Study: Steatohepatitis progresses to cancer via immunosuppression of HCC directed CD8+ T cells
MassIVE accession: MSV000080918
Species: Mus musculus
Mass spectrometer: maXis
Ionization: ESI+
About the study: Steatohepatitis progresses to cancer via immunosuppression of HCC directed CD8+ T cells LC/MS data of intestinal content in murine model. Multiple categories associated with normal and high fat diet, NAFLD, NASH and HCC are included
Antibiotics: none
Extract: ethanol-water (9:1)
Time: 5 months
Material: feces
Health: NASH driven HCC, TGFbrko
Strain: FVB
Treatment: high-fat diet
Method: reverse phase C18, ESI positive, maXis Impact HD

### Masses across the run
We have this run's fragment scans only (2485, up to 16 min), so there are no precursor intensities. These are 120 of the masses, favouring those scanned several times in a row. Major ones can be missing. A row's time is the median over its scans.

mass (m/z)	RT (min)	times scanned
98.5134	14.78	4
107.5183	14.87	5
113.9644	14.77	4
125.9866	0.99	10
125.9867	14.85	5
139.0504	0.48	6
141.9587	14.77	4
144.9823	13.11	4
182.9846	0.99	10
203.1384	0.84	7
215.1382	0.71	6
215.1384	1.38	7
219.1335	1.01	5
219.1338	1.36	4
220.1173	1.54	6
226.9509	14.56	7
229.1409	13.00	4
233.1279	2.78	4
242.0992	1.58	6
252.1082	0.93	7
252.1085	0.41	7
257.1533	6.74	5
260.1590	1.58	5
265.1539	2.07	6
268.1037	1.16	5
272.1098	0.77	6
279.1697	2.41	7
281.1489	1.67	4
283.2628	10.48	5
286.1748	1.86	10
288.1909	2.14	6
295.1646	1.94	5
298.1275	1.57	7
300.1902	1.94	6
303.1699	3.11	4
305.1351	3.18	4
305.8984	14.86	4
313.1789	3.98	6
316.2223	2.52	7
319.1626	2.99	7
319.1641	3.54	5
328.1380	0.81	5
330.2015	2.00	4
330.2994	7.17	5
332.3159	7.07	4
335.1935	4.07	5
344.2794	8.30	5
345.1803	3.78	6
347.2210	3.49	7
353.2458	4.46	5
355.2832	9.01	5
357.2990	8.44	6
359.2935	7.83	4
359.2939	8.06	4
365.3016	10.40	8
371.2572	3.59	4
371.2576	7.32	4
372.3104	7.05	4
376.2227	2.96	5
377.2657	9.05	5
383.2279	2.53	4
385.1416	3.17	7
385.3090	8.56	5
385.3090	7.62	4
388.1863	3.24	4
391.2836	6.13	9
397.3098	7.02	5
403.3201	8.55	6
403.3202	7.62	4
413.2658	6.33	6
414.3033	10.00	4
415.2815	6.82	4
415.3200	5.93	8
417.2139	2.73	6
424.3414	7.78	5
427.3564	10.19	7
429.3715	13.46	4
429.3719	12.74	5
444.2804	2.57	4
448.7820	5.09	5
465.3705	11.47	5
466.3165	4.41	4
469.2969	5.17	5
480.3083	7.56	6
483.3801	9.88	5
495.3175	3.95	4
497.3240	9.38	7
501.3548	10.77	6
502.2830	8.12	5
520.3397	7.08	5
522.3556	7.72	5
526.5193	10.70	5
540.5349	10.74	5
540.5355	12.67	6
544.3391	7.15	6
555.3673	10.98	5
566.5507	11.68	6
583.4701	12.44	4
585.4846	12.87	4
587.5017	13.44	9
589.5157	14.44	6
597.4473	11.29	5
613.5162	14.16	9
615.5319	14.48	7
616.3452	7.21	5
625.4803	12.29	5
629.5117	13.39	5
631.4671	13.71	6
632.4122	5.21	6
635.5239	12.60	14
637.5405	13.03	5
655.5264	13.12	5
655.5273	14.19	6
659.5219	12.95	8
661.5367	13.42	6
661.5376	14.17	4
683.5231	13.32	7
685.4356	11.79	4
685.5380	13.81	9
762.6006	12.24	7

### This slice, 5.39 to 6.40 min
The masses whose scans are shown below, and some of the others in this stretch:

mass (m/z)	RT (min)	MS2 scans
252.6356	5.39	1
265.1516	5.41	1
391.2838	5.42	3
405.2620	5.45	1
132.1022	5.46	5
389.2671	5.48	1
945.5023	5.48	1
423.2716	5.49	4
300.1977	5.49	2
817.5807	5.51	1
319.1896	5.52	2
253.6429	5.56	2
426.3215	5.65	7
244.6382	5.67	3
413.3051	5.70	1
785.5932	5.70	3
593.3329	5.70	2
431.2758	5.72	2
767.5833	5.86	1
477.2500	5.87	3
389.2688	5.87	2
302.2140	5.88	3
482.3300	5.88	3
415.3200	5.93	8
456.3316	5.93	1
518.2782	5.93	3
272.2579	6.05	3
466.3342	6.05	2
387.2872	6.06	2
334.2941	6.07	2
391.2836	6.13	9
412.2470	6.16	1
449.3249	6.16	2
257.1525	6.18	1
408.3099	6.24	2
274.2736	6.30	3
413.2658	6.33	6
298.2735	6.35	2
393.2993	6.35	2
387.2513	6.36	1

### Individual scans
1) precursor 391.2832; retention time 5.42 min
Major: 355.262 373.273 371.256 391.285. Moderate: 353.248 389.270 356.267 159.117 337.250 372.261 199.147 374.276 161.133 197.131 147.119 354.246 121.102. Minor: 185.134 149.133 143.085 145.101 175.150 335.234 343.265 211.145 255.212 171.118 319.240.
The ion is C24H39O4+.

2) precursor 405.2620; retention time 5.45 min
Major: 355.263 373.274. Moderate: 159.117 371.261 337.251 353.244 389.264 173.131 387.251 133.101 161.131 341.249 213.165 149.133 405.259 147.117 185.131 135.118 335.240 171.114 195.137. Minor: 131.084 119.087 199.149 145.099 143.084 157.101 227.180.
The ion is C24H37O5+. This scan alone may not settle the call.

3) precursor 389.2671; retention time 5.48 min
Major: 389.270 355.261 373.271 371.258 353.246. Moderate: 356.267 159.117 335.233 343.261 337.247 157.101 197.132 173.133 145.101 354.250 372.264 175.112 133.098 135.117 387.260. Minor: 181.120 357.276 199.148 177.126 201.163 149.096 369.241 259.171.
The ion is C24H37O4+. This scan alone may not settle the call.

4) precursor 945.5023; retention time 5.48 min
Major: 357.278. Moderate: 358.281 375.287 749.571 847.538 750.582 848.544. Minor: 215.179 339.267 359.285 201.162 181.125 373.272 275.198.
Best ion formula, uncertain: C48H81O14S2+. This scan alone may not settle the call. (p = 0.77).
Assigned peaks: 215.179: C16H23+; 357.278: C24H37O2+; 847.538: C48H79O10S+ (H2O4S lost)

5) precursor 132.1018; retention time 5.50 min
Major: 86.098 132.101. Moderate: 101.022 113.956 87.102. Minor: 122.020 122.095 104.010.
The ion is C6H14NO2+. This scan alone may not settle the call.

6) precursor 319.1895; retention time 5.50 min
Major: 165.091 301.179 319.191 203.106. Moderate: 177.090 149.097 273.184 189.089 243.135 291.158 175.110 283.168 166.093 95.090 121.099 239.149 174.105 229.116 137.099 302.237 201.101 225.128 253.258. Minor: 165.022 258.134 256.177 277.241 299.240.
The ion is C19H27O4+.

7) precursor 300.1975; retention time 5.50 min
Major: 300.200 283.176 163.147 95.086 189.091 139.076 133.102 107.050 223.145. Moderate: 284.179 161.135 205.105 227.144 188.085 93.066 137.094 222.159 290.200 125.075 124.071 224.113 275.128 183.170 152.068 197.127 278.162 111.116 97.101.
Best ion formula, uncertain: C16H30NO2S+. This scan alone may not settle the call.

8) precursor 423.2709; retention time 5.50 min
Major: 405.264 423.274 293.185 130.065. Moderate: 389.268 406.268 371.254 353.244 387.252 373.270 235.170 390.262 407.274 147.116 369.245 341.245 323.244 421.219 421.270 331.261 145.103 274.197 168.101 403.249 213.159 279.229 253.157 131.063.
Mass differences fit 2 H2O to 387.252. By mass alone: 147.116 C11H15+, 130.065 C9H8N+. Commonly read as 130.065 (indole methylene), though other structures fit.

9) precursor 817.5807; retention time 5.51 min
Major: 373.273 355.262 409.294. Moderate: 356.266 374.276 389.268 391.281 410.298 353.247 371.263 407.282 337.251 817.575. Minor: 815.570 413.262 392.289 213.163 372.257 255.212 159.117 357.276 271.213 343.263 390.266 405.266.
The ion is C48H81O10+. This scan alone may not settle the call. (p = 0.91).
Structure candidates for C24H40O5 [2M+H]+, most likely first: Muricholic acid, CC(CCC(=O)O)C1CCC2C3C(O)C(O)C4CC(O)CCC4(C)C3CCC12C (0.14); 3beta,5alpha,6beta-Trihydroxycholan-24-oic Acid, CC(CCC(=O)O)C1CCC2C3CC(O)C4(O)CC(O)CCC4(C)C3CCC12C (0.03); none of these (0.83)
Assigned peaks: 159.117: C12H15+; 255.212: C19H27+; 353.247: C24H33O2+; 373.273: C24H37O3+; 389.268: C24H37O4+; 409.294: C24H41O5+

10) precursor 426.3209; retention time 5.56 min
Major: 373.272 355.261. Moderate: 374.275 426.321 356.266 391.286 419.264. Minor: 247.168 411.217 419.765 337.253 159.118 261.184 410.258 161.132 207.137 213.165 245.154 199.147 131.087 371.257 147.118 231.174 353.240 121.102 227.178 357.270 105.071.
The ion is C24H44NO5+. This scan alone may not settle the call.

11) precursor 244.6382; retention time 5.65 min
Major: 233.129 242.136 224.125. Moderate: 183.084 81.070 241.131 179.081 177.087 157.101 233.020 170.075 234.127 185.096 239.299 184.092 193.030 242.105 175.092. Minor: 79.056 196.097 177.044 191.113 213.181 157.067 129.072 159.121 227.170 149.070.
Unknown.

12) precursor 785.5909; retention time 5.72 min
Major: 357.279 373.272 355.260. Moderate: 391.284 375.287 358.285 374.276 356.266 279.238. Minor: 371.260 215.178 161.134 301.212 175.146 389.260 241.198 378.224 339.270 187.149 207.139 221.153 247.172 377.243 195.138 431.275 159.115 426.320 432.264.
The ion is C48H81O8+. This scan alone may not settle the call.

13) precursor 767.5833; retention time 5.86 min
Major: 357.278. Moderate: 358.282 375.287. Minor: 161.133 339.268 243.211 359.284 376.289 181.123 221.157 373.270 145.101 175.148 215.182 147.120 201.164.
Likely formula C48H78O7 ([M+H]+, ion C48H79O7+). (p = 0.89).
Structure candidates for C48H78O7 [M+H]+, most likely first: CC(CCC(=O)OC1CCC2(C)C(C1)CC(O)C1C2CCC2(C)C(C(C)CCC(=O)O)CCC12)C1CCC2C3C(O)CC4CC(O)CCC4(C)C3CCC12C (0.12); CC(CCC(=O)OC1CCC2(C)C(CCC3C2CC(O)C2(C)C(C(C)CCC(=O)O)CCC32)C1)C1CCC2C3CCC4CC(O)CCC4(C)C3CC(O)C12C (0.08); CC(CCC(=O)O)C1CCC2C3C(O)CC4CC(OC(=O)CCC(C)C5CCC6C7CCC8CC(O)CCC8(C)C7CC(O)C56C)CCC4(C)C3CCC12C (0.03); CC(CCC(=O)OC1CCC2(C)C(C1)CC(O)C1C2CCC2(C)C(C(C)CCC(=O)O)CCC12)C1CCC2C3CC(O)C4CC(O)CCC4(C)C3CCC12C (0.03); CC(CCC(=O)OC1CC2CC(O)CCC2(C)C2CCC3(C)C(C(C)CCC(=O)O)CCC3C12)C1CCC2C3C(O)CC4CC(O)CCC4(C)C3CCC12C (0.03); none of these (0.71)
Assigned peaks: 161.133: C12H17+; 243.211: C18H27+; 339.268: C24H35O+; 357.278: C24H37O2+

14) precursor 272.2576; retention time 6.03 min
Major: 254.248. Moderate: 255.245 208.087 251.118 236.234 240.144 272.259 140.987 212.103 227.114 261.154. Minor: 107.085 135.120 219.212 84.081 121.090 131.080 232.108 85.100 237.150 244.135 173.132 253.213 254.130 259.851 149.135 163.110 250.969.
The ion is C16H34NO2+. (p = 0.95).
Assigned peaks: 84.081: C5H10N+ (C11H24O2 lost); 85.100: C6H13+ (C10H21NO2 lost); 107.085: C8H11+; 254.248: C16H32NO+ (H2O lost); 272.259: C16H34NO2+ precursor

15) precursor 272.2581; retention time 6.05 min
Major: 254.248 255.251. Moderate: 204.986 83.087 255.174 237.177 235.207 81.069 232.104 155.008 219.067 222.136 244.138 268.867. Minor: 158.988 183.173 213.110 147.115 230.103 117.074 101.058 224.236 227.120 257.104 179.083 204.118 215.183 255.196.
The ion is C16H34NO2+. (p = 0.99).
Assigned peaks: 81.069: C6H9+; 254.248: C16H32NO+ (H2O lost)

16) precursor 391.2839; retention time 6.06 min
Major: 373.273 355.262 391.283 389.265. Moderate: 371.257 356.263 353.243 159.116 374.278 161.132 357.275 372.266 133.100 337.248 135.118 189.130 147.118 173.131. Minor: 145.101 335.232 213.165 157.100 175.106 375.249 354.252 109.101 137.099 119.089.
The ion is C24H39O4+. (p = 1.00). Likely class: Steroids and steroid derivatives.
Assigned peaks: 109.101: C8H13+; 135.118: C10H15+; 145.101: C11H13+; 147.118: C11H15+; 161.132: C12H17+; 213.165: C16H21+ (C8H18O4 lost); 355.262: C24H35O2+ (2 H2O lost); 372.266: C24H36O3+•; 373.273: C24H37O3+ (H2O lost); 391.283: C24H39O4+ precursor

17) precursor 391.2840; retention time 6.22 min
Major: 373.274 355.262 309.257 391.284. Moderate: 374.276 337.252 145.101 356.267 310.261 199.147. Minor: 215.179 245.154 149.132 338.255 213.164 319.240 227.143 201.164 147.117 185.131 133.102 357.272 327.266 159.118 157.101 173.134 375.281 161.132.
C24H38O4, [M+H]+: 12-Ketolithocholic acid or an isomer (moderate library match). C(C)(CCC(=O)O)C1CCC2C3CCC4CC(O)CCC4(C)C3CC(=O)C12C.
Assigned peaks: 145.101: C11H13+; 149.132: C11H17+; 161.132: C12H17+; 199.147: C15H19+ (C9H20O4 lost); 201.164: C15H21+ (C9H18O4 lost); 213.164: C16H21+ (C8H18O4 lost); 215.179: C16H23+ (C8H16O4 lost); 245.154: C16H21O2+ (C8H18O2 lost); 309.257: C23H33+; 337.252: C24H33O+ (3 H2O lost); 355.262: C24H35O2+ (2 H2O lost); 373.274: C24H37O3+ (H2O lost); 391.284: C24H39O4+ precursor

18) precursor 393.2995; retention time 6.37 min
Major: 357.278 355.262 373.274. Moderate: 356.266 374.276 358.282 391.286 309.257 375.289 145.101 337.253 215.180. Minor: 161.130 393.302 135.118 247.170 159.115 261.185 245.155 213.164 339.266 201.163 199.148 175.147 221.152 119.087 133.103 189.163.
Level 3: related to the [M+H]+ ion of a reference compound, CC(CCC(=O)OCC(O)C(O)C(O)C(O)CO)C1CCC2C3CCC4CC(O)CCC4(C)C3CC(=O)C12C, with -C6H10O5 (-162.0528 Da). Likely C24H40O4, observed as [M+H]+. The link is tentative.
Assigned peaks: 119.087: C9H11+; 135.118: C10H15+; 145.101: C11H13+; 199.148: C15H19+; 201.163: C15H21+ (C9H20O4 lost); 213.164: C16H21+; 215.180: C16H23+ (C8H18O4 lost); 247.170: C16H23O2+ (C8H18O2 lost); 261.185: C17H25O2+ (C7H16O2 lost); 309.257: C23H33+; 357.278: C24H37O2+ (2 H2O lost); 375.289: C24H39O3+ (H2O lost); 393.302: C24H41O4+ precursor

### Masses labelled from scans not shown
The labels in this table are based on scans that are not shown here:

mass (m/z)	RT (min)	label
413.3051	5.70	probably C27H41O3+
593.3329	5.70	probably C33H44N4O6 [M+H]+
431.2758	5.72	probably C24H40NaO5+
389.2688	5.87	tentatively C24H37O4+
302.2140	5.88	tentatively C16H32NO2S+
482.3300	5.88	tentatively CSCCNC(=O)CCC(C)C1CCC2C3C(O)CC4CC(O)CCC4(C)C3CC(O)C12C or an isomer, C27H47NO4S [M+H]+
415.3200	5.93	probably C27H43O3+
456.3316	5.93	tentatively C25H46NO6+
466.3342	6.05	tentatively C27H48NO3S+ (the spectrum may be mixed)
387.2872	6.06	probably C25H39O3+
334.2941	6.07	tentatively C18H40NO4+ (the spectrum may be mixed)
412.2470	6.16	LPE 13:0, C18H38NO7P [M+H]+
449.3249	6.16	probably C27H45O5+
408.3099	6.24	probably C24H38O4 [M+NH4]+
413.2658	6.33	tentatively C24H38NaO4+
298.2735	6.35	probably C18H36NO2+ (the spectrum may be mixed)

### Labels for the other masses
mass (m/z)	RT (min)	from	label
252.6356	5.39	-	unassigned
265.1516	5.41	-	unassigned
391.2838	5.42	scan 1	probably C24H39O4+
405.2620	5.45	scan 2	probably C24H37O5+
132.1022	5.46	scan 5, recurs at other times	probably C6H14NO2+ (perhaps background, or a peak's tail)
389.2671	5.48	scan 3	probably C24H37O4+
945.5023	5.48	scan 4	tentatively C48H81O14S2+
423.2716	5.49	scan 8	unassigned
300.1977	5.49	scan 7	tentatively C16H30NO2S+
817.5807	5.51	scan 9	probably C48H81O10+
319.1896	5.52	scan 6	probably C19H27O4+
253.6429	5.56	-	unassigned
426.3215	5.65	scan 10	probably C24H44NO5+
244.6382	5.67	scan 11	unassigned
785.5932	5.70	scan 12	probably C48H81O8+
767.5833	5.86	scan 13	probably C48H78O7 [M+H]+
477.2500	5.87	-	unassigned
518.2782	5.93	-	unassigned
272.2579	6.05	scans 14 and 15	C16H34NO2+
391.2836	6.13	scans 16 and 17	tentatively 12-Ketolithocholic acid or an isomer, C24H38O4 [M+H]+
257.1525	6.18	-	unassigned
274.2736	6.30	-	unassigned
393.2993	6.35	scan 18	probably C24H40O4 [M+H]+
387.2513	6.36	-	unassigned